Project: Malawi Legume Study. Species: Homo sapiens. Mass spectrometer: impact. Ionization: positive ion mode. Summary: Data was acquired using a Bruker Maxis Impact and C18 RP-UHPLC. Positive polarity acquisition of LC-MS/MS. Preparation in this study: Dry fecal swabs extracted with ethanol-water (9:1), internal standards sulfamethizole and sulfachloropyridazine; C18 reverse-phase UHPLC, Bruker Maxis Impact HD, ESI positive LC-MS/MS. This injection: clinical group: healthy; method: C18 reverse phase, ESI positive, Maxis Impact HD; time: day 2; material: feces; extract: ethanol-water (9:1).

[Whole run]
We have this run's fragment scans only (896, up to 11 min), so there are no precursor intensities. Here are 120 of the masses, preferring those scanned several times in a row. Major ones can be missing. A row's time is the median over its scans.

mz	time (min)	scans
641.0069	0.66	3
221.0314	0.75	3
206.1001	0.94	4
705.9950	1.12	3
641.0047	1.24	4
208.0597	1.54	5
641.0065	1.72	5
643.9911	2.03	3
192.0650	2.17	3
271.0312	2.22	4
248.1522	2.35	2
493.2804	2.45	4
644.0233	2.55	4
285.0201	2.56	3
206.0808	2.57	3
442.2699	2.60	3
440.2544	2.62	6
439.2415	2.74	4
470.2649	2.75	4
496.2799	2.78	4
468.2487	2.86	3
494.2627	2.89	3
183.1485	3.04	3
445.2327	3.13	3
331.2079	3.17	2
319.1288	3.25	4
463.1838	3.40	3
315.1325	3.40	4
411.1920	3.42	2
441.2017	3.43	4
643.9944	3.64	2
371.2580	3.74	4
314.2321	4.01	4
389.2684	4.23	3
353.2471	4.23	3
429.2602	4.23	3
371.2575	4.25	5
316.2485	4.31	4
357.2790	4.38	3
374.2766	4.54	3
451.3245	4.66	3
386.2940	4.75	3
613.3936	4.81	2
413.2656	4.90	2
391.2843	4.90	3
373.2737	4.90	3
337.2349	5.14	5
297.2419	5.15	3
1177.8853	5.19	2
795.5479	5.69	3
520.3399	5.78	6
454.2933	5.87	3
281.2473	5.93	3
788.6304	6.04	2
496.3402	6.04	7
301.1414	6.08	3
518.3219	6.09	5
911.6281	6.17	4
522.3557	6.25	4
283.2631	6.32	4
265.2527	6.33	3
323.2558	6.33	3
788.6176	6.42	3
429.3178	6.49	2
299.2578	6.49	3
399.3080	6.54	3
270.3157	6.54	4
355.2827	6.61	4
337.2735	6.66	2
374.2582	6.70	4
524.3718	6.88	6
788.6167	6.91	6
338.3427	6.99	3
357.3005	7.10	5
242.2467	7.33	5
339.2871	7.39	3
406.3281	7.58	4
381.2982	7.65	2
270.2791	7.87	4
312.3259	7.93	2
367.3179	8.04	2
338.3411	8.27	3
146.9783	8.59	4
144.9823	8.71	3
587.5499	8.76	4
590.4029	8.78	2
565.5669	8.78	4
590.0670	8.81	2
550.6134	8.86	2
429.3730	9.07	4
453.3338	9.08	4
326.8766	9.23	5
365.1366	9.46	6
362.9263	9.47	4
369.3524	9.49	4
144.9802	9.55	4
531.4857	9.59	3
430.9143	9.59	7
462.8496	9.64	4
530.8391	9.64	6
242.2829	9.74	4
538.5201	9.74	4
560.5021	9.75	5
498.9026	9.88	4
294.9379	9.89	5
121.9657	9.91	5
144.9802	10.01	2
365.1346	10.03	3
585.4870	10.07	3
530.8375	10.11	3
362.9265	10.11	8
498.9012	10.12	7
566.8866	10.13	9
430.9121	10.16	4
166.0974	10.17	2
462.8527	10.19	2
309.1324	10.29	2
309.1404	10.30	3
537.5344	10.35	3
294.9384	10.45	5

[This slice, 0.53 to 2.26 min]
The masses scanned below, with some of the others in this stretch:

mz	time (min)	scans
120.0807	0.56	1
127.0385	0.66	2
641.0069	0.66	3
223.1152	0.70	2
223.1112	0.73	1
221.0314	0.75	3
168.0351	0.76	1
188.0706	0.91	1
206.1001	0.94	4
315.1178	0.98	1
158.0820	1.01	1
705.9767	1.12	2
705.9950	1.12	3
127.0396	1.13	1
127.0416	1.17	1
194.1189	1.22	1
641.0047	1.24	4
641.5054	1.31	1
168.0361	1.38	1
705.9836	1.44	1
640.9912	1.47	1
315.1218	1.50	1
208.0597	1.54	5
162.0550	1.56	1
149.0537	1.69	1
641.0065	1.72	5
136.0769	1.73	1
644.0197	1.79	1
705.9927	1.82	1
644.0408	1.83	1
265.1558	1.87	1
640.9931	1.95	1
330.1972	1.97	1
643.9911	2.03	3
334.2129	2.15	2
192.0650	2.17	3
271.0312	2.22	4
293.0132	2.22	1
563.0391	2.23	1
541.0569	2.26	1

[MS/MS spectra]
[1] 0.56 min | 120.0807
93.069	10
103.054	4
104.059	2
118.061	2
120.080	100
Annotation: Ion formula C8H10N+; adduct and structure open.
Fragment ions: m/z 93.069 C7H9+ (HCN lost) | m/z 103.054 C8H7+ (NH3 lost) | m/z 120.080 C8H10N+ precursor

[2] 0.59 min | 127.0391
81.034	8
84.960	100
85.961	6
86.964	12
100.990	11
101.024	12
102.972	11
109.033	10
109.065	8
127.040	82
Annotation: Tentative composition C6H7O3+. Some main peaks are unassigned, so the spectrum may be mixed.

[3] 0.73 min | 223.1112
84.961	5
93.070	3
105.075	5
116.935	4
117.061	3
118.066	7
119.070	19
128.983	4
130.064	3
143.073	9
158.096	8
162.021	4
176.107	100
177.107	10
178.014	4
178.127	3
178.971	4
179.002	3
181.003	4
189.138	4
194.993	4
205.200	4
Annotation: Low-mass fragments fit 119.070 C5H11O3+.

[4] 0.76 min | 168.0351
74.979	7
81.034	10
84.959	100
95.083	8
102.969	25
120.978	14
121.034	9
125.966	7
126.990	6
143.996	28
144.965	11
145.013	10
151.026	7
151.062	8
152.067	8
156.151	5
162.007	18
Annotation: Reads as inorganic or metal-containing ion.

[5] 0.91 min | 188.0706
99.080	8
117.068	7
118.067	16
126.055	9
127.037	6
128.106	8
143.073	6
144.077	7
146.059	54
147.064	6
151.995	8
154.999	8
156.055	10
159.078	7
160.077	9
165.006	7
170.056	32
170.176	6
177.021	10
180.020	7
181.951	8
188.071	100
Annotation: Ion formula C11H10NO2+; adduct and structure open.

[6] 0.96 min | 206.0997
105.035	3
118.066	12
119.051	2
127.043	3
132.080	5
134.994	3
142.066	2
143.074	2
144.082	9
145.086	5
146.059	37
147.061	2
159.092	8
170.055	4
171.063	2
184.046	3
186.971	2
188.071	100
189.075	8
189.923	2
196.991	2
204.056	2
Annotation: Low-mass fragments fit 144.082 C10H10N+, 118.066 C8H8N+.

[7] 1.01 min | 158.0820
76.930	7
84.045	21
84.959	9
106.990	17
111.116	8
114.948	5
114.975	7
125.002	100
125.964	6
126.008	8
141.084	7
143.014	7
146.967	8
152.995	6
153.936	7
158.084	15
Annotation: Tentative composition C7H12NO3+. A better scan would help confirm this. Some main peaks are unassigned, so the spectrum may be mixed.

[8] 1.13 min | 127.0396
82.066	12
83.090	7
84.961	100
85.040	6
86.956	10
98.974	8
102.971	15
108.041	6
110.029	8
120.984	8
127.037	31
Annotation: Tentative composition C6H7O3+. A better scan would help confirm this. Some main peaks are unassigned, so the spectrum may be mixed.

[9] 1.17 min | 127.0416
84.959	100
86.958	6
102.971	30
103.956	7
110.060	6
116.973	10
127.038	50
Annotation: Reads as inorganic or metal-containing ion.

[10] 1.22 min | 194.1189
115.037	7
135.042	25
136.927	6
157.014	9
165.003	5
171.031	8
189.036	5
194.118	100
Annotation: Ion formula C11H16NO2+; adduct and structure open. A better scan would help confirm this.

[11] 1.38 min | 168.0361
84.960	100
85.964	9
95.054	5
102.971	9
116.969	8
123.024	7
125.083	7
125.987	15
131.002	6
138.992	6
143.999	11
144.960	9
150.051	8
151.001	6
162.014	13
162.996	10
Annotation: Reads as inorganic or metal-containing ion.

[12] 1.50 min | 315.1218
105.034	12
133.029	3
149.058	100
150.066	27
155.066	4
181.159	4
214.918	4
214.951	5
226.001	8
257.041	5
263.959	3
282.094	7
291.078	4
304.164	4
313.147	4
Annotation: Tentative composition C18H19O5+. A better scan would help confirm this. Some main peaks are unassigned, so the spectrum may be mixed.

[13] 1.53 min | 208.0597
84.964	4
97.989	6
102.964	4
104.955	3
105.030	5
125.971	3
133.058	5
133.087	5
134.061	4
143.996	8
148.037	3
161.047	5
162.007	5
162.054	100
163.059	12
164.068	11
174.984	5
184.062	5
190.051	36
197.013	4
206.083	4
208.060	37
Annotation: Likely formula C10H9NO4 ([M+H]+, ion C10H10NO4+). A better scan would help confirm this.
Fragment ions: m/z 134.061 C8H8NO+ (C2H2O3 lost) | m/z 162.054 C9H8NO2+ (CH2O2 lost) | m/z 190.051 C10H8NO3+ (H2O lost) | m/z 208.060 C10H10NO4+ precursor

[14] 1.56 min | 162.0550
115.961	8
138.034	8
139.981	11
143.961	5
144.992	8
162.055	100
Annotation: Tentative composition C9H8NO2+. A better scan would help confirm this.

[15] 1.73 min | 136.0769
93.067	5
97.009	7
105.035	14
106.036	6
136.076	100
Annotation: Tentative composition C8H10NO+. A better scan would help confirm this.

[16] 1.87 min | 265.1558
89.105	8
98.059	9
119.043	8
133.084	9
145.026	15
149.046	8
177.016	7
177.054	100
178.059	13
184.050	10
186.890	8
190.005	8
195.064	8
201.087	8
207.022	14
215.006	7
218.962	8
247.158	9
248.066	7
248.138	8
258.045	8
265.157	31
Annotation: Likely formula C14H20N2O3 ([M+H]+, ion C14H21N2O3+).
Ranked candidates for C14H20N2O3 [M+H]+: Feruloylputrescine, COc1cc(C=CC(=O)NCCCCN)ccc1O 0.34 | none of these 0.66
Fragment ions: m/z 177.054 C10H9O3+ (C4H12N2 lost) | m/z 265.157 C14H21N2O3+ precursor

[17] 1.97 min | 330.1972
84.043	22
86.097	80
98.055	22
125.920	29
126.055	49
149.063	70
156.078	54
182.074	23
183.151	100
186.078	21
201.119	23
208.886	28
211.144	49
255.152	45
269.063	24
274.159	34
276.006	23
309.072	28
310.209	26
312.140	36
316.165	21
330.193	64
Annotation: Low-mass fragments fit 86.097 C5H12N+.

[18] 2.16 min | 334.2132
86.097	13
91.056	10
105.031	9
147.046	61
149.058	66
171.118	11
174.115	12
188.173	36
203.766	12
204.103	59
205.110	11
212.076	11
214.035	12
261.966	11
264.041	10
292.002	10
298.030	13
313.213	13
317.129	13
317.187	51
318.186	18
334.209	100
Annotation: Precursor loses NH3 to 317.187. Low-mass fragments fit 171.118 C13H15+, 91.056 C7H7+, 86.097 C5H12N+.

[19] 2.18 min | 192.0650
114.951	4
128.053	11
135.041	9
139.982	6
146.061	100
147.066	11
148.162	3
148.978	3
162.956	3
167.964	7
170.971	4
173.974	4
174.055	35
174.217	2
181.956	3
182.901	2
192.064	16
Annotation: Tentatively (2-oxo-2,3-dihydro-1H-indol-3-yl)acetic acid, O=C(O)CC1C(O)=Nc2ccccc21 (C10H9NO3, [M+H]+). A better scan would help confirm this.
Ranked candidates for C10H9NO3 [M+H]+: (2-oxo-2,3-dihydro-1H-indol-3-yl)acetic acid, O=C(O)CC1C(O)=Nc2ccccc21 0.57 | 5-hydroxyindole-3-acetic acid, O=C(O)Cc1c[nH]c2ccc(O)cc12 0.04 | none of these 0.39
Fragment ions: m/z 146.061 C9H8NO+ (CH2O2 lost) | m/z 174.055 C10H8NO2+ (H2O lost) | m/z 192.064 C10H10NO3+ precursor

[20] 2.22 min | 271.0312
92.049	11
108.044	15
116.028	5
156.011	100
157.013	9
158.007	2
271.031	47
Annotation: [M+H]+ of sulfamethizole (C9H10N4O2S2); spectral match. Cc1nnc(NS(=O)(=O)c2ccc(N)cc2)s1. Compound class: Benzenoids > Benzene and substituted derivatives.
Fragment ions: m/z 92.049 C6H6N+ from *c1ccc(N)cc1 | m/z 108.044 C6H6NO+ | m/z 116.028 C3H6N3S+ | m/z 156.011 C6H6NO2S+ from *S(=O)(=O)c1ccc(N)cc1 | m/z 271.031 C9H11N4O2S2+ precursor

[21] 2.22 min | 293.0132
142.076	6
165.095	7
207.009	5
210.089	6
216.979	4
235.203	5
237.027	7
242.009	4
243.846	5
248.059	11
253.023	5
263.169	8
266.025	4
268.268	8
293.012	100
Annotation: Comes out with scan 20, and together they fit one molecule, C9H10N4O2S2, as [M+H]+ there and [M+Na]+ here. That would make the ion C9H10N4NaO2S2+.

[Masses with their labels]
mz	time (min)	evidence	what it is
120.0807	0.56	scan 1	C8H10N+
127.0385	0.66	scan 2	tentatively C6H7O3+ (the spectrum may be mixed)
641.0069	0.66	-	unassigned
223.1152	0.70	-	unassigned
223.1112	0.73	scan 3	unassigned
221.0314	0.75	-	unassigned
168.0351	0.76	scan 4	probably an inorganic or metal-containing ion
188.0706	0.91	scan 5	probably C11H10NO2+
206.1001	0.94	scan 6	unassigned
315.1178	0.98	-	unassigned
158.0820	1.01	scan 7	tentatively C7H12NO3+ (the spectrum may be mixed)
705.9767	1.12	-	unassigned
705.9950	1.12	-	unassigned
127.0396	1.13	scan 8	tentatively C6H7O3+ (the spectrum may be mixed)
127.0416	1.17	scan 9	probably an inorganic or metal-containing ion
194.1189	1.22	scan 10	probably C11H16NO2+
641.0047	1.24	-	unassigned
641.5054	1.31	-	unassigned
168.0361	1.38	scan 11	probably an inorganic or metal-containing ion
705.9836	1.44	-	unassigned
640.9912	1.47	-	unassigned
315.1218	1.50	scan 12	tentatively C18H19O5+ (the spectrum may be mixed)
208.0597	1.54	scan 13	probably C10H9NO4 [M+H]+
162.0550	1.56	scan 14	tentatively C9H8NO2+
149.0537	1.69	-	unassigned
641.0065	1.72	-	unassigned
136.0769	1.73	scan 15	tentatively C8H10NO+
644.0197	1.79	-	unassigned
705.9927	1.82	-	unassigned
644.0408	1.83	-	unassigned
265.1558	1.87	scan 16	probably C14H20N2O3 [M+H]+
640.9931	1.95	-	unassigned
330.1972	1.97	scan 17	unassigned
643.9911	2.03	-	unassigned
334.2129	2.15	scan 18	unassigned
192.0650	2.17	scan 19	tentatively (2-oxo-2,3-dihydro-1H-indol-3-yl)acetic acid, C10H9NO3 [M+H]+
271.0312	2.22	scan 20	putatively sulfamethizole, C9H10N4O2S2 [M+H]+, often an added standard
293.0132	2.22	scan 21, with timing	probably [M+Na]+ of the molecule that gives 271.0312 (putatively sulfamethizole), often an added standard
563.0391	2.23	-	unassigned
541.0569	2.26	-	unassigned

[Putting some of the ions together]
- At 2.22 min, 2 masses probably come from one molecule, putatively sulfamethizole (C9H10N4O2S2), often an added standard: 271.0312 [M+H]+ and 293.0132 [M+Na]+.